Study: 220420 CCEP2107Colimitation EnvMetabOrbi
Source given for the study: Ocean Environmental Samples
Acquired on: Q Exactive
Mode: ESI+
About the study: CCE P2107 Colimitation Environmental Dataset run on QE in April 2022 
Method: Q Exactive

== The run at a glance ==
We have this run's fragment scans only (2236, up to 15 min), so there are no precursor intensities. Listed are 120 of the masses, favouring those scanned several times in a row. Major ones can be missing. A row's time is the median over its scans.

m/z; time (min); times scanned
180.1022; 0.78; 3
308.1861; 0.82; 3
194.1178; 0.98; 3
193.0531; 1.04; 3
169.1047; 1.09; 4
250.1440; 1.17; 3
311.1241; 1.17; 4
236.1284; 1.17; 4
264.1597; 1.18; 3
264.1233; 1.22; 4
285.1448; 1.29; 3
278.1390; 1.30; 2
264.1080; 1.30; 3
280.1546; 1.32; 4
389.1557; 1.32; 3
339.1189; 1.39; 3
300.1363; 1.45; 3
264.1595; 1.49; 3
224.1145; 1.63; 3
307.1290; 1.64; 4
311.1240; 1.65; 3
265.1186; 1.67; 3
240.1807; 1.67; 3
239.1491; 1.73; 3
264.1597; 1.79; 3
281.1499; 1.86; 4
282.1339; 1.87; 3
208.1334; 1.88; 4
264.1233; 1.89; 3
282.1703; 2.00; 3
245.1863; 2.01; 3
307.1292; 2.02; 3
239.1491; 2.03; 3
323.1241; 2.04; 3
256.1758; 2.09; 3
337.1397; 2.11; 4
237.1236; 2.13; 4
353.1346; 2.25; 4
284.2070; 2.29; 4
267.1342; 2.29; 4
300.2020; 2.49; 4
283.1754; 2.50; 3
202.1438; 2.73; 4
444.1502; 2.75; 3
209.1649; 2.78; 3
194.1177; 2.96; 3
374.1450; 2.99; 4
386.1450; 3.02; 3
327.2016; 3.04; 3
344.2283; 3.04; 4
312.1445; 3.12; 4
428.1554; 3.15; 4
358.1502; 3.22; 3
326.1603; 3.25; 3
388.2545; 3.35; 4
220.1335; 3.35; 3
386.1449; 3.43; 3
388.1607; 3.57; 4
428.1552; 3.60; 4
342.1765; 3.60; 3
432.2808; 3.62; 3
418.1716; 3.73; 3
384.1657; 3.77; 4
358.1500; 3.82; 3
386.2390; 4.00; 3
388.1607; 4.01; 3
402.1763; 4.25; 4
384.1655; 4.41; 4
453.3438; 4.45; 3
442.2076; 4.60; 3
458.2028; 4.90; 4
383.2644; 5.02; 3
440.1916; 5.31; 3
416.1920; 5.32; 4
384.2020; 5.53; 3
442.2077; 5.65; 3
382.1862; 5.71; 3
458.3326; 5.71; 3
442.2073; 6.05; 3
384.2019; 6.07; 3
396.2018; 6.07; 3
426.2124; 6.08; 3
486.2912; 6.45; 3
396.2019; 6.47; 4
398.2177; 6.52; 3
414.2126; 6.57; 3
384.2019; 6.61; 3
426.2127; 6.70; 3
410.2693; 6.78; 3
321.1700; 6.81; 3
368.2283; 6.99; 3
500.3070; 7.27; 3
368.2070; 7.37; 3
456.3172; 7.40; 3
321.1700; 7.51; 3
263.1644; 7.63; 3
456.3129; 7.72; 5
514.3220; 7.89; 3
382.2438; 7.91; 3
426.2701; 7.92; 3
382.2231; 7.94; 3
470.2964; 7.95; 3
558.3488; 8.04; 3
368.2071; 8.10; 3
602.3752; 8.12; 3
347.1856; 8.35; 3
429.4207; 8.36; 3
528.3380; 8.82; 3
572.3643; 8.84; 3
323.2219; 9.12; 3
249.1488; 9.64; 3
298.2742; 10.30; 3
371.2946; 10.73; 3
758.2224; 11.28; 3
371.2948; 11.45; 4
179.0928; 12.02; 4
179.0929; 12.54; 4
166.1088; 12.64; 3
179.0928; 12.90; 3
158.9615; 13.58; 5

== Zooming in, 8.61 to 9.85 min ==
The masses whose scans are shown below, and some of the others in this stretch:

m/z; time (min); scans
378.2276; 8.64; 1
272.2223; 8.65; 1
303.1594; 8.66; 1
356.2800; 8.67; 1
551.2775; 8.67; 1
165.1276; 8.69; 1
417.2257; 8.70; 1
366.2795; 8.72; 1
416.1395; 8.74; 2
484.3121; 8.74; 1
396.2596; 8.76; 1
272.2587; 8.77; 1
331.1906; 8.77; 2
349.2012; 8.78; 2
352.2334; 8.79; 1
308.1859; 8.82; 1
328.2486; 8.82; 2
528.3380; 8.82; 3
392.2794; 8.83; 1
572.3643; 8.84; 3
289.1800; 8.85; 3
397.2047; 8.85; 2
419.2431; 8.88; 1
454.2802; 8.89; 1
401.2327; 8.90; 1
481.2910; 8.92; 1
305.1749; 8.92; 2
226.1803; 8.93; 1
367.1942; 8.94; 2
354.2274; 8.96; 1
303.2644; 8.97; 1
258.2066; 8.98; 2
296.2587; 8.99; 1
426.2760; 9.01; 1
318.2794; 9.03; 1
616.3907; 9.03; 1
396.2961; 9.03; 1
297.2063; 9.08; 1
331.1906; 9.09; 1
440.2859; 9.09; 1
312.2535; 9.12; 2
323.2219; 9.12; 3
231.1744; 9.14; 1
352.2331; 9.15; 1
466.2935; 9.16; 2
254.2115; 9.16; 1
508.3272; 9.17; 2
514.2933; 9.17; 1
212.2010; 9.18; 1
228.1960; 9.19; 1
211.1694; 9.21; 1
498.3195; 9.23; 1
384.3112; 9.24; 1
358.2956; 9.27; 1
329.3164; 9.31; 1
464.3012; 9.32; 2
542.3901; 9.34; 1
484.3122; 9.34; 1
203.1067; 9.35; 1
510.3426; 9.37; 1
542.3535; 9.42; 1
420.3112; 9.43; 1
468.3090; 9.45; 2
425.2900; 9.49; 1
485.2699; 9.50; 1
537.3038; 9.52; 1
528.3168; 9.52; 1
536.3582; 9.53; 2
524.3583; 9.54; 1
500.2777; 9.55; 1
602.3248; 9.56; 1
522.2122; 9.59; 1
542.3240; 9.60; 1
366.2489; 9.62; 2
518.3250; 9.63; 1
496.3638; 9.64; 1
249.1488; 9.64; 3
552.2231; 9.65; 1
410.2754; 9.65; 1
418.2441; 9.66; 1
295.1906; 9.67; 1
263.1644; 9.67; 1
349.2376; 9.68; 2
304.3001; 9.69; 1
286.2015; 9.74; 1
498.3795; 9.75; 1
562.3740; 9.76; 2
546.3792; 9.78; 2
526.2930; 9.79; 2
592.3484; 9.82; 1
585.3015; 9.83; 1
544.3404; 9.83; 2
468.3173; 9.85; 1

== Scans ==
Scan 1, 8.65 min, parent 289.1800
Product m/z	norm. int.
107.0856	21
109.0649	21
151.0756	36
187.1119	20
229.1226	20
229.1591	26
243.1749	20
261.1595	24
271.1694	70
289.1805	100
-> Ion formula C18H25O3+; adduct and structure open. Confidence 1.00.
Peaks: 107.0856 = C8H11+ (C10H14O3 lost); 109.0649 = C7H9O+ (C11H16O2 lost); 151.0756 = C9H11O2+ (C9H14O lost); 187.1119 = C13H15O+ (C5H10O2 lost); 229.1226 = C15H17O2+ (C3H8O lost); 229.1591 = C16H21O+ (C2H4O2 lost); 243.1749 = C17H23O+ (CH2O2 lost); 271.1694 = C18H23O2+ (H2O lost); 289.1805 = precursor

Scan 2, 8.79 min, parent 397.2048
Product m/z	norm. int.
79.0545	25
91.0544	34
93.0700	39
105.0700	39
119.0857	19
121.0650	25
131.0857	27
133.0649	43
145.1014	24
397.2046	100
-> Tentative formulas, best first: C21H33O5S+ 0.90. If C21H33O5S+: assigned product ions: 145.1014 C11H13+, 133.0649 C9H9O+, 131.0857 C10H11+, 121.0650 C8H9O+, 119.0857 C9H11+, 105.0700 C8H9+, 93.0700 C7H9+, 91.0544 C7H7+, 79.0545 C6H7+.

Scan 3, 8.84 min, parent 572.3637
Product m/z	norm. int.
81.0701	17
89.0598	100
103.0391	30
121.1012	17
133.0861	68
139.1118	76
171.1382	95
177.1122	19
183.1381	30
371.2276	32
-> C26H54NO12+; most likely C26H50O12 as [M+NH4]+. No structure assigned. Confidence 0.99.
Peaks: 81.0701 = C6H9+; 89.0598 = C4H9O2+; 103.0391 = C4H7O3+; 121.1012 = C9H13+; 133.0861 = C6H13O3+; 139.1118 = C9H15O+; 171.1382 = C10H19O2+; 177.1122 = C8H17O4+; 183.1381 = C11H19O2+; 371.2276 = C16H35O9+

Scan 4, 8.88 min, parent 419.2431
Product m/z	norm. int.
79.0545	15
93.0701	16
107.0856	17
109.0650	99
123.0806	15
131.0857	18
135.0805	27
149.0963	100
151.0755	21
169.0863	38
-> Ion formula C24H35O6+; adduct and structure open. Confidence 1.00.
Peaks: 79.0545 = C6H7+; 93.0701 = C7H9+; 107.0856 = C8H11+; 109.0650 = C7H9O+; 123.0806 = C8H11O+; 131.0857 = C10H11+; 135.0805 = C9H11O+; 149.0963 = C10H13O+; 151.0755 = C9H11O2+; 169.0863 = C9H13O3+

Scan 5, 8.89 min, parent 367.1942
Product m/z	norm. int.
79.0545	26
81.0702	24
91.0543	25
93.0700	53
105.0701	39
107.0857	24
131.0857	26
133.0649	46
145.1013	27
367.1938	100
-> C20H31O4S+ fits the precursor's mass; [M+H]+ of C20H30O4S. Structure not assigned.
Peaks: 79.0545 = C6H7+; 81.0702 = C6H9+; 91.0543 = C7H7+; 93.0700 = C7H9+; 105.0701 = C8H9+; 107.0857 = C8H11+; 131.0857 = C10H11+; 133.0649 = C9H9O+; 145.1013 = C11H13+; 367.1938 = precursor

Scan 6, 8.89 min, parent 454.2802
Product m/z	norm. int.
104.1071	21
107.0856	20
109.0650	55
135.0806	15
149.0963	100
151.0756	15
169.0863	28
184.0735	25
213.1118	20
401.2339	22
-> Ion formula C24H40NO7+; adduct and structure open. Confidence 1.00.
Peaks: 107.0856 = C8H11+; 109.0650 = C7H9O+; 135.0806 = C9H11O+; 149.0963 = C10H13O+; 151.0756 = C9H11O2+; 169.0863 = C9H13O3+; 213.1118 = C11H17O4+; 401.2339 = C24H33O5+ (2 H2O + NH3 lost)

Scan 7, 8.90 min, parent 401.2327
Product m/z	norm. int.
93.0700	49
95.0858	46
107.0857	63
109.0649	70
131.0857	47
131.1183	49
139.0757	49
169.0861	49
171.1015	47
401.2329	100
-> Ion formula C24H33O5+; adduct and structure open. Confidence 1.00.
Peaks: 93.0700 = C7H9+; 95.0858 = C7H11+; 107.0857 = C8H11+; 109.0649 = C7H9O+; 131.0857 = C10H11+; 139.0757 = C8H11O2+; 169.0861 = C9H13O3+; 171.1015 = C9H15O3+; 401.2329 = precursor

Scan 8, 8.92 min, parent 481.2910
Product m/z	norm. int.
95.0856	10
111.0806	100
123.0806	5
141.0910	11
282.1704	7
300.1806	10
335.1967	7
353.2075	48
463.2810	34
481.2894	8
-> Ion formula C25H41N2O7+; adduct and structure open. Confidence 0.97.
Peaks: 95.0856 = C7H11+; 111.0806 = C7H11O+; 123.0806 = C8H11O+; 141.0910 = C8H13O2+; 282.1704 = C15H24NO4+ (C10H17NO3 lost); 300.1806 = C15H26NO5+ (C10H15NO2 lost); 335.1967 = C18H27N2O4+ (C7H14O3 lost); 353.2075 = C18H29N2O5+ (C7H12O2 lost); 463.2810 = C25H39N2O6+ (H2O lost); 481.2894 = precursor

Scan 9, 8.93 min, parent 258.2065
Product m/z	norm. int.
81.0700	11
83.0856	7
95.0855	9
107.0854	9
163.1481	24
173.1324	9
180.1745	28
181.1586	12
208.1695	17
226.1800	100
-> Ion formula C14H28NO3+; adduct and structure open. Confidence 1.00.
Peaks: 81.0700 = C6H9+ (C8H19NO3 lost); 83.0856 = C6H11+ (C8H17NO3 lost); 95.0855 = C7H11+ (C7H17NO3 lost); 107.0854 = C8H11+; 163.1481 = C12H19+; 173.1324 = C13H17+; 180.1745 = C12H22N+ (C2H6O3 lost); 181.1586 = C12H21O+ (C2H7NO2 lost); 208.1695 = C13H22NO+; 226.1800 = C13H24NO2+ (CH4O lost)

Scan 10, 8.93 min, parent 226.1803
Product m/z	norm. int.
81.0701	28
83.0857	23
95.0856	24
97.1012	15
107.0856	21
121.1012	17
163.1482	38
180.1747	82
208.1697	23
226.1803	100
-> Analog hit: Brassylic acid | O=C(O)CCCCCCCCCCCC(=O)O | [M+H-H2O]+ | delta -0.9840 | +HN -O. That gives C13H24NO2+. Probably O replaced by NH (such as acid to amide); the site is not known. The formula is firmer than the structure.
Peaks: 81.0701 = C6H9+ (C7H15NO2 lost); 83.0857 = C6H11+ (C7H13NO2 lost); 95.0856 = C7H11+ (C6H13NO2 lost); 97.1012 = C7H13+ (C6H11NO2 lost); 107.0856 = C8H11+ (C5H13NO2 lost); 121.1012 = C9H13+ (C4H11NO2 lost); 163.1482 = C12H19+ (CH5NO2 lost); 180.1747 = C12H22N+ (CH2O2 lost); 208.1697 = C13H22NO+ (H2O lost); 226.1803 = precursor

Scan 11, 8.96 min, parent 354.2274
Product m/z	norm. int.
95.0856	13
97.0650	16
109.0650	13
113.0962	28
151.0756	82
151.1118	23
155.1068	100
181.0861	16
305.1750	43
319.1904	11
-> C19H32NO5+; most likely C19H28O5 as [M+NH4]+. No structure assigned. Confidence 0.96.
Peaks: 95.0856 = C7H11+; 97.0650 = C6H9O+; 109.0650 = C7H9O+; 113.0962 = C7H13O+; 151.0756 = C9H11O2+; 151.1118 = C10H15O+; 155.1068 = C9H15O2+ (C10H17NO3 lost); 181.0861 = C10H13O3+ (C9H19NO2 lost); 305.1750 = C18H25O4+; 319.1904 = C19H27O4+ (H2O + NH3 lost)

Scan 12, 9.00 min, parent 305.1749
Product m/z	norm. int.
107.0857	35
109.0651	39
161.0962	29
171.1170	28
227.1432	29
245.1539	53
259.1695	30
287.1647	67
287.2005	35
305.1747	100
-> Ion formula C18H25O4+; adduct and structure open. This scan alone may not settle the call. Confidence 0.98.
Peaks: 107.0857 = C8H11+ (C10H14O4 lost); 109.0651 = C7H9O+ (C11H16O3 lost); 161.0962 = C11H13O+ (C7H12O3 lost); 171.1170 = C13H15+ (C5H10O4 lost); 227.1432 = C16H19O+ (C2H6O3 lost); 245.1539 = C16H21O2+ (C2H4O2 lost); 259.1695 = C17H23O2+ (CH2O2 lost); 287.1647 = C18H23O3+ (H2O lost); 305.1747 = precursor

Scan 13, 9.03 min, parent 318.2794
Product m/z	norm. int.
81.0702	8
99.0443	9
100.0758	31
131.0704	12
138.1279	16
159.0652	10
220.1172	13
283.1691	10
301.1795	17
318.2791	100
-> Ion formula probably C21H36NO+. Confidence 0.85.
Peaks: 81.0702 = C6H9+; 100.0758 = C5H10NO+; 138.1279 = C9H16N+ (C12H20O lost); 318.2791 = precursor
Chance of each structure for C21H35NO [M+H]+: 0.17 Funtumine, CC(=O)C1CCC2C3CCC4CC(N)CCC4(C)C3CCC12C; 0.08 CC(N)C1CCC2C3CC=C4CC(O)CCC4(C)C3CCC12C; 0.04 CC(O)C1CCC2C3CC=C4CC(N)CCC4(C)C3CCC12C; 0.71 none of these

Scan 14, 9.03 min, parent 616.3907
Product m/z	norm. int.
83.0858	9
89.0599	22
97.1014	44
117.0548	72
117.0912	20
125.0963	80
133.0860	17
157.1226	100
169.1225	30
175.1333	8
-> C28H58NO13+; most likely C28H54O13 as [M+NH4]+. No structure assigned. Confidence 0.94.
Peaks: 83.0858 = C6H11+; 89.0599 = C4H9O2+; 97.1014 = C7H13+; 117.0548 = C5H9O3+; 117.0912 = C6H13O2+; 125.0963 = C8H13O+; 133.0860 = C6H13O3+; 157.1226 = C9H17O2+; 169.1225 = C10H17O2+; 175.1333 = C9H19O3+

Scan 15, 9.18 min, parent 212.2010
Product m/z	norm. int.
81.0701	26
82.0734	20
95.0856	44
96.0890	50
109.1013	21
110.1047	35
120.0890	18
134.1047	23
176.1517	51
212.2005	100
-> Ion formula probably C13H26NO+. Much of the strong signal is not assigned to this ion.

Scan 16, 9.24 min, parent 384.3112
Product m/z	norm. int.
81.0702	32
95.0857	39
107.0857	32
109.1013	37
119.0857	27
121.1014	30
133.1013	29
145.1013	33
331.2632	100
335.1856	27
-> Ion formula C22H42NO4+; adduct and structure open. Confidence 1.00.
Peaks: 81.0702 = C6H9+; 95.0857 = C7H11+; 107.0857 = C8H11+; 109.1013 = C8H13+; 119.0857 = C9H11+; 121.1014 = C9H13+; 133.1013 = C10H13+; 145.1013 = C11H13+; 331.2632 = C22H35O2+ (2 H2O + NH3 lost)

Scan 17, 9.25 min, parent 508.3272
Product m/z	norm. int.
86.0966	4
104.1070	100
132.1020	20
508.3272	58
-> [M+H]+ of C28H45NO7; probably CCC=CCC=CCC=CCC=CCC=CCC(=O)OCC(O)COC(OCC[N+](C)(C)C)C(=O)[O-] or a near isomer. Confidence 0.71.
Peaks: 104.1070 = C5H14NO+; 132.1020 = C6H14NO2+; 508.3272 = precursor

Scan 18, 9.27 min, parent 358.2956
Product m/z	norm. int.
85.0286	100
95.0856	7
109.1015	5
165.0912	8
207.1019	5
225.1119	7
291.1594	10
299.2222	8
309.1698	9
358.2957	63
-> Lipid: CAR 13:0 (C20H39NO4, [M+H]+).
Peaks: 85.0286 = C4H5O2+; 95.0856 = C7H11+; 109.1015 = C8H13+; 165.0912 = C10H13O2+; 299.2222 = C17H31O4+ (C3H9N lost); 358.2957 = precursor

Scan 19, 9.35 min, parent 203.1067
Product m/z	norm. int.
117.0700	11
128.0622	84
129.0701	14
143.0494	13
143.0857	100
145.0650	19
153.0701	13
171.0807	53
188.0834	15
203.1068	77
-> Ion formula C13H15O2+; adduct and structure open. Confidence 1.00.
Peaks: 117.0700 = C9H9+ (C4H6O2 lost); 128.0622 = C10H8+•; 129.0701 = C10H9+ (C3H6O2 lost); 143.0494 = C10H7O+ (C3H8O lost); 143.0857 = C11H11+ (C2H4O2 lost); 145.0650 = C10H9O+ (C3H6O lost); 153.0701 = C12H9+; 171.0807 = C12H11O+ (CH4O lost); 188.0834 = C12H12O2+•; 203.1068 = precursor

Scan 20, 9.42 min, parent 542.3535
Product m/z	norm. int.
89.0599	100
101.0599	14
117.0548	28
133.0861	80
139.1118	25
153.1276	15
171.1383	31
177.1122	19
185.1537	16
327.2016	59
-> C25H52NO11+; most likely C25H48O11 as [M+NH4]+. No structure assigned. Confidence 0.95.
Peaks: 89.0599 = C4H9O2+; 101.0599 = C5H9O2+; 117.0548 = C5H9O3+; 133.0861 = C6H13O3+; 139.1118 = C9H15O+; 153.1276 = C10H17O+; 171.1383 = C10H19O2+; 177.1122 = C8H17O4+; 185.1537 = C11H21O2+; 327.2016 = C14H31O8+

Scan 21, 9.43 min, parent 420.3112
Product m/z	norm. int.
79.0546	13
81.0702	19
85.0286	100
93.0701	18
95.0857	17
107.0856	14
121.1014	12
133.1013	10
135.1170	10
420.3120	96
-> Ion formula C25H42NO4+; adduct and structure open. Confidence 1.00. Likely class: Fatty Acyls.
Peaks: 79.0546 = C6H7+; 81.0702 = C6H9+; 85.0286 = C4H5O2+; 93.0701 = C7H9+; 95.0857 = C7H11+; 107.0856 = C8H11+; 121.1014 = C9H13+; 133.1013 = C10H13+; 135.1170 = C10H15+; 420.3120 = precursor

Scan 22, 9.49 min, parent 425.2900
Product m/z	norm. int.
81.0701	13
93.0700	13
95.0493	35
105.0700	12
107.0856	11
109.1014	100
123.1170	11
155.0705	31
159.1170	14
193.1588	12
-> Ion formula C24H41O6+; adduct and structure open. Confidence 1.00.
Peaks: 81.0701 = C6H9+; 93.0700 = C7H9+; 95.0493 = C6H7O+; 105.0700 = C8H9+; 107.0856 = C8H11+; 109.1014 = C8H13+; 123.1170 = C9H15+; 155.0705 = C8H11O3+; 159.1170 = C12H15+; 193.1588 = C13H21O+

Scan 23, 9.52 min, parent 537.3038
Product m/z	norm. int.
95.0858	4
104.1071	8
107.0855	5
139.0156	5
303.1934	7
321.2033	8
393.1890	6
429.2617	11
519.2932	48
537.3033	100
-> C27H46NaO9+; most likely C27H46O9 as [M+Na]+. No structure assigned. Confidence 0.97.
Peaks: 95.0858 = C7H11+; 107.0855 = C8H11+; 303.1934 = C17H28NaO3+; 321.2033 = C17H30NaO4+; 393.1890 = C19H30NaO7+ (C8H16O2 lost); 429.2617 = C24H38NaO5+ (C3H8O4 lost); 519.2932 = C27H44NaO8+ (H2O lost); 537.3033 = precursor

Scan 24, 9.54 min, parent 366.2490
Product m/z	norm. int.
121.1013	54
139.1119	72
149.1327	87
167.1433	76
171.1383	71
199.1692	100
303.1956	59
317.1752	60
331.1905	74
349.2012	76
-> C17H36NO7+; most likely C17H32O7 as [M+NH4]+. No structure assigned. This scan alone may not settle the call. Confidence 0.93.
Peaks: 121.1013 = C9H13+; 139.1119 = C9H15O+; 149.1327 = C11H17+; 167.1433 = C11H19O+; 171.1383 = C10H19O2+ (C7H17NO5 lost); 199.1692 = C12H23O2+ (C5H13NO5 lost)

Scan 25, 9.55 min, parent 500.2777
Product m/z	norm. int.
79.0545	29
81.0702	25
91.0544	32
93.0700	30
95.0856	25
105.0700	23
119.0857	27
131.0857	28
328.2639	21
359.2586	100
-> Level 3: LPE 20:5 | C25H42NO7P | [M+H]+.
Peaks: 79.0545 = C6H7+; 81.0702 = C6H9+; 91.0544 = C7H7+; 93.0700 = C7H9+; 95.0856 = C7H11+; 105.0700 = C8H9+; 119.0857 = C9H11+; 131.0857 = C10H11+; 328.2639 = C22H34NO+ (C3H9O6P lost); 359.2586 = C23H35O3+ (C2H8NO4P lost)

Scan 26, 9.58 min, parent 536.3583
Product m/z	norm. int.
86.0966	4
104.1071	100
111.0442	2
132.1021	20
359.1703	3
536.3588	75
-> [M+H]+ of C30H49NO7; probably LDGCC 20:5, CCC=CCC=CCC=CCC=CCC=CCCCC(=O)OCC(O)COC(OCC[N+](C)(C)C)C(=O)[O-] or a near isomer. This scan alone may not settle the call. Confidence 0.77.
Peaks: 86.0966 = C5H12N+; 104.1071 = C5H14NO+; 132.1021 = C6H14NO2+; 536.3588 = precursor
Chance of each structure for C30H49NO7 [M+H]+: 0.23 LDGCC 20:5, CCC=CCC=CCC=CCC=CCC=CCCCC(=O)OCC(O)COC(OCC[N+](C)(C)C)C(=O)[O-]; 0.77 none of these

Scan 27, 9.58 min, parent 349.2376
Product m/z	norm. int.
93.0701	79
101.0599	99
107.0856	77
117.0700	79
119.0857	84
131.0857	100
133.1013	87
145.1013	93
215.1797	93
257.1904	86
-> Ion formula C21H33O4+; adduct and structure open. Confidence 1.00.
Peaks: 93.0701 = C7H9+; 101.0599 = C5H9O2+; 107.0856 = C8H11+; 117.0700 = C9H9+; 119.0857 = C9H11+; 131.0857 = C10H11+; 133.1013 = C10H13+; 145.1013 = C11H13+; 215.1797 = C16H23+ (C5H10O4 lost); 257.1904 = C18H25O+ (C3H8O3 lost)

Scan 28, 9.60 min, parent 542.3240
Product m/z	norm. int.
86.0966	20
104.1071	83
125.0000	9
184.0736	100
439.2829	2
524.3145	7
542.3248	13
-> Fragments are those of a lysophosphatidylcholine. Mass fits LPC 20:5, C28H48NO7P, as [M+H]+.
Peaks: 86.0966 = C5H12N+; 104.1071 = C5H14NO+; 125.0000 = C2H6O4P+; 184.0736 = C5H15NO4P+; 524.3145 = C28H47NO6P+ (H2O lost); 542.3248 = precursor

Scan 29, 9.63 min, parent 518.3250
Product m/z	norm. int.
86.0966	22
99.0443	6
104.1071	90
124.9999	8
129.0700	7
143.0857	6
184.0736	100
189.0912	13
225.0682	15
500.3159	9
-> Lipid: LPC 18:3 (C26H48NO7P, [M+H]+).
Peaks: 86.0966 = C5H12N+; 99.0443 = C5H7O2+; 104.1071 = C5H14NO+; 124.9999 = C2H6O4P+; 129.0700 = C10H9+; 143.0857 = C11H11+; 184.0736 = C5H15NO4P+; 189.0912 = C12H13O2+; 225.0682 = C11H14O3P+

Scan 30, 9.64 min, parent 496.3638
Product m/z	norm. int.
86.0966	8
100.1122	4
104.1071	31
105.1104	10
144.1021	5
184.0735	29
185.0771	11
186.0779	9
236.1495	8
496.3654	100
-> Level 3: LDGTS 18:3 | C28H49NO6 | [M+H]+.
Peaks: 100.1122 = C6H14N+; 144.1021 = C7H14NO2+; 236.1495 = C10H22NO5+; 496.3654 = precursor

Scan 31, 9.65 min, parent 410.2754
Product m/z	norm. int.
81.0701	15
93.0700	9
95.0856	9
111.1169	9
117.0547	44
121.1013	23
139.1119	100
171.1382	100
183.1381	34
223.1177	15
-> C19H40NO8+; most likely C19H36O8 as [M+NH4]+. No structure assigned. Confidence 0.98.
Peaks: 81.0701 = C6H9+; 93.0700 = C7H9+; 95.0856 = C7H11+; 111.1169 = C8H15+; 117.0547 = C5H9O3+; 121.1013 = C9H13+; 139.1119 = C9H15O+; 171.1382 = C10H19O2+; 183.1381 = C11H19O2+; 223.1177 = C9H19O6+ (C10H21NO2 lost)

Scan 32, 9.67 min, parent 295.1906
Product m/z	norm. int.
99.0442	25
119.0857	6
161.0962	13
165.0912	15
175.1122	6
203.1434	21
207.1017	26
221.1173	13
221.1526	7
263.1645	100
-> C17H27O4+; most likely C17H26O4 as [M+H]+. No structure assigned. Confidence 0.94.
Peaks: 99.0442 = C5H7O2+ (C12H20O2 lost); 119.0857 = C9H11+ (C8H16O4 lost); 161.0962 = C11H13O+ (C6H14O3 lost); 165.0912 = C10H13O2+ (C7H14O2 lost); 175.1122 = C12H15O+ (C5H12O3 lost); 203.1434 = C14H19O+ (C3H8O3 lost); 207.1017 = C12H15O3+ (C5H12O lost); 221.1173 = C13H17O3+ (C4H10O lost); 263.1645 = C16H23O3+ (CH4O lost)

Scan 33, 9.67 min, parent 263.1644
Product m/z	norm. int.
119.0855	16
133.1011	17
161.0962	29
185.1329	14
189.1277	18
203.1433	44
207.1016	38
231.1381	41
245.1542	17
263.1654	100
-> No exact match. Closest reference: Walleminone, C=C1CC(O)C(O)C(C)C(=O)CC2C1CC2(C)C ([M+H-H2O]+ 235.1693), shifted by +27.9949 (+CO). Ion formula C16H23O3+. The scaffold is a hypothesis.
Peaks: 119.0855 = C9H11+ (C7H12O3 lost); 133.1011 = C10H13+ (C6H10O3 lost); 161.0962 = C11H13O+ (C5H10O2 lost); 189.1277 = C13H17O+ (C3H6O2 lost); 203.1433 = C14H19O+ (C2H4O2 lost); 207.1016 = C12H15O3+ (C4H8 lost); 245.1542 = C16H21O2+ (H2O lost); 263.1654 = precursor

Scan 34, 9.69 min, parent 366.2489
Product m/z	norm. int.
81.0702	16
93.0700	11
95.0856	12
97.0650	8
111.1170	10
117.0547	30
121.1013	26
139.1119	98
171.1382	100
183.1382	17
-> C17H36NO7+; most likely C17H32O7 as [M+NH4]+. No structure assigned. Confidence 0.99.
Peaks: 81.0702 = C6H9+; 93.0700 = C7H9+; 95.0856 = C7H11+; 97.0650 = C6H9O+; 111.1170 = C8H15+; 117.0547 = C5H9O3+; 121.1013 = C9H13+; 139.1119 = C9H15O+; 171.1382 = C10H19O2+ (C7H17NO5 lost); 183.1382 = C11H19O2+

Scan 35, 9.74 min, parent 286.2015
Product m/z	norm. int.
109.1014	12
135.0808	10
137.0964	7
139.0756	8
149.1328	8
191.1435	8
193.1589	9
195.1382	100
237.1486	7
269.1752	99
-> Ion formula C15H28NO4+; adduct and structure open. Confidence 1.00.
Peaks: 109.1014 = C8H13+ (C7H15NO4 lost); 135.0808 = C9H11O+; 137.0964 = C9H13O+ (C6H15NO3 lost); 139.0756 = C8H11O2+ (C7H17NO2 lost); 149.1328 = C11H17+ (C4H11NO4 lost); 191.1435 = C13H19O+; 193.1589 = C13H21O+ (C2H7NO3 lost); 195.1382 = C12H19O2+ (C3H9NO2 lost); 237.1486 = C14H21O3+; 269.1752 = C15H25O4+ (NH3 lost)

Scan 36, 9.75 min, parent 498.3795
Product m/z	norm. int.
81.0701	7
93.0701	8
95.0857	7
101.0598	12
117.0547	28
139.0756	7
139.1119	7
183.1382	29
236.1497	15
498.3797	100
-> Level 3: LDGTS 18:2 | C28H51NO6 | [M+H]+.
Peaks: 81.0701 = C6H9+; 93.0701 = C7H9+; 95.0857 = C7H11+; 101.0598 = C5H9O2+; 117.0547 = C5H9O3+; 139.0756 = C8H11O2+; 139.1119 = C9H15O+; 183.1382 = C11H19O2+; 236.1497 = C10H22NO5+; 498.3797 = precursor

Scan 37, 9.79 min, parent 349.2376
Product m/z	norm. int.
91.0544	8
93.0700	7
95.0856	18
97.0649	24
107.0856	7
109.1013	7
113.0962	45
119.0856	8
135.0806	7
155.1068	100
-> C21H33O4+; most likely C21H32O4 as [M+H]+. No structure assigned. Confidence 0.87.
Peaks: 91.0544 = C7H7+; 93.0700 = C7H9+; 95.0856 = C7H11+; 97.0649 = C6H9O+; 107.0856 = C8H11+; 109.1013 = C8H13+; 113.0962 = C7H13O+; 119.0856 = C9H11+; 135.0806 = C9H11O+; 155.1068 = C9H15O2+ (C12H18O2 lost)

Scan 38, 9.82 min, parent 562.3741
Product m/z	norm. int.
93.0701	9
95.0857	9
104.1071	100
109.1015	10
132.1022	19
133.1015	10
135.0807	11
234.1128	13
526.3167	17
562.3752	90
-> Ion formula C32H52NO7+; adduct and structure open. This scan alone may not settle the call. Confidence 0.96.
Peaks: 93.0701 = C7H9+; 95.0857 = C7H11+; 104.1071 = C5H14NO+; 109.1015 = C8H13+; 132.1022 = C6H14NO2+; 133.1015 = C10H13+; 135.0807 = C9H11O+; 234.1128 = C13H16NO3+; 562.3752 = precursor

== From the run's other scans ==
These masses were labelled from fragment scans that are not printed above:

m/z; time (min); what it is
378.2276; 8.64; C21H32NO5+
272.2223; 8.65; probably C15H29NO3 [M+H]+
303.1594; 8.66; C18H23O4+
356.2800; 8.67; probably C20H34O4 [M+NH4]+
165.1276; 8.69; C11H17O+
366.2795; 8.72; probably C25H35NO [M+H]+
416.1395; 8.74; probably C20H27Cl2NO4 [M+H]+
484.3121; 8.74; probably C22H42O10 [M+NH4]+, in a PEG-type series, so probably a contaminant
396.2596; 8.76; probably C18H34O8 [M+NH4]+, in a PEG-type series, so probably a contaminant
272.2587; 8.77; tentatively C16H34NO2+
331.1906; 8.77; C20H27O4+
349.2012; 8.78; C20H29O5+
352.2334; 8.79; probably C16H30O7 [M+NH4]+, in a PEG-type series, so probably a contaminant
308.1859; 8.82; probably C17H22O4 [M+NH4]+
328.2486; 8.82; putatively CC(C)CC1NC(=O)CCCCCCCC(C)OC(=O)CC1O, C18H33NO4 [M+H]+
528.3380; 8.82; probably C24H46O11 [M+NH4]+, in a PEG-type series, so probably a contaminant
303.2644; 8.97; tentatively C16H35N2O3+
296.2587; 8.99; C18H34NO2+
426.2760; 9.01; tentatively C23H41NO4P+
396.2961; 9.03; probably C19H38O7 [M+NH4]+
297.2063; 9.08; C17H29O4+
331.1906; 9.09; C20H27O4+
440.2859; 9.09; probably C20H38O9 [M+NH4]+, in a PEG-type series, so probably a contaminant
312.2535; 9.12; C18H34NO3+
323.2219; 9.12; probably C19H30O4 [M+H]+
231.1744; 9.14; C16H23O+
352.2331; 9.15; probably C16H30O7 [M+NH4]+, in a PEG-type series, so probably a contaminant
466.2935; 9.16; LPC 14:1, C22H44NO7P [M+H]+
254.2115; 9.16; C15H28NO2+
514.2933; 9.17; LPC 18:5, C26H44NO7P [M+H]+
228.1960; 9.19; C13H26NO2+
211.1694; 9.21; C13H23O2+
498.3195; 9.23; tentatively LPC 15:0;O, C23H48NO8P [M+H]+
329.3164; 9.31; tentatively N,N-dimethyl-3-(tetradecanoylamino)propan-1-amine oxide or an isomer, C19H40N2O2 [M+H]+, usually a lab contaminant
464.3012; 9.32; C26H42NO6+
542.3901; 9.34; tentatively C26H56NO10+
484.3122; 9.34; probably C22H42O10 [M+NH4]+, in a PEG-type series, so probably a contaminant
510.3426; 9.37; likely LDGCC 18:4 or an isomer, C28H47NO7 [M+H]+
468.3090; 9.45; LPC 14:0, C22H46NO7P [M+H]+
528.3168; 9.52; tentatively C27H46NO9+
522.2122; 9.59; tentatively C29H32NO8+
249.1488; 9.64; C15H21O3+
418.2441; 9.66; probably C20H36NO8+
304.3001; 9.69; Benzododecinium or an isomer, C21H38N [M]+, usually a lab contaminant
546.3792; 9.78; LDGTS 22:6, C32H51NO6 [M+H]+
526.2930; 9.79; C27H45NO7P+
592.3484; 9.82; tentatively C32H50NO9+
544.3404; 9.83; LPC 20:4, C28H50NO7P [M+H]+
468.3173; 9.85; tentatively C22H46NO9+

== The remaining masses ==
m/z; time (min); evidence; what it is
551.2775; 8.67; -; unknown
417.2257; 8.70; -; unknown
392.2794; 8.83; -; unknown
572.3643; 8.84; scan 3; probably C26H50O12 [M+NH4]+, in a PEG-type series, so probably a contaminant
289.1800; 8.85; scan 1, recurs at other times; C18H25O3+ (perhaps background, or a peak's tail)
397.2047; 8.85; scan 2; unknown
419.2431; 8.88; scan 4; C24H35O6+
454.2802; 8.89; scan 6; C24H40NO7+
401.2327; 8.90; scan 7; C24H33O5+
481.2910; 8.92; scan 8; C25H41N2O7+
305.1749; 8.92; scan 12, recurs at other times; probably C18H25O4+ (perhaps background, or a peak's tail)
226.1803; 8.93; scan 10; C13H24NO2+
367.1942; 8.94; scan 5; probably C20H30O4S [M+H]+
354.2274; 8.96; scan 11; probably C19H28O5 [M+NH4]+
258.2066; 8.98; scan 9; C14H28NO3+
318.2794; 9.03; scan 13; tentatively C21H36NO+
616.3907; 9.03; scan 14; probably C28H54O13 [M+NH4]+, in a PEG-type series, so probably a contaminant
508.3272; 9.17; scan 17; likely CCC=CCC=CCC=CCC=CCC=CCC(=O)OCC(O)COC(OCC[N+](C)(C)C)C(=O)[O-] or an isomer, C28H45NO7 [M+H]+
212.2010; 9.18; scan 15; tentatively C13H26NO+ (the spectrum may be mixed)
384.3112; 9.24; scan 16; C22H42NO4+
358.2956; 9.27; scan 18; CAR 13:0, C20H39NO4 [M+H]+
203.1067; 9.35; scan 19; C13H15O2+
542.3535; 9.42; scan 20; probably C25H48O11 [M+NH4]+
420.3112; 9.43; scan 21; C25H42NO4+
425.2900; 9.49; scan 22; C24H41O6+
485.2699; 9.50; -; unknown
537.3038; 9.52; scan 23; probably C27H46O9 [M+Na]+
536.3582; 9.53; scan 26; likely LDGCC 20:5 or an isomer, C30H49NO7 [M+H]+
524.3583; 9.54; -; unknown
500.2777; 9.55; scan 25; LPE 20:5, C25H42NO7P [M+H]+
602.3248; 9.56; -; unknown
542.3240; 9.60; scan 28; LPC 20:5, C28H48NO7P [M+H]+
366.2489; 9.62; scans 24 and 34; probably C17H32O7 [M+NH4]+
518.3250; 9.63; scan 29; LPC 18:3, C26H48NO7P [M+H]+
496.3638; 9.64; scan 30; LDGTS 18:3, C28H49NO6 [M+H]+
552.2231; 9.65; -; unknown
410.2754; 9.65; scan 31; probably C19H36O8 [M+NH4]+
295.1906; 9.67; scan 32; probably C17H26O4 [M+H]+
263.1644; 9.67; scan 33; C16H23O3+
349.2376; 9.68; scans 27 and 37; probably C21H32O4 [M+H]+
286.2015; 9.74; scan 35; C15H28NO4+
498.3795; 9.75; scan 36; LDGTS 18:2, C28H51NO6 [M+H]+
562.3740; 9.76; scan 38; probably C32H52NO7+
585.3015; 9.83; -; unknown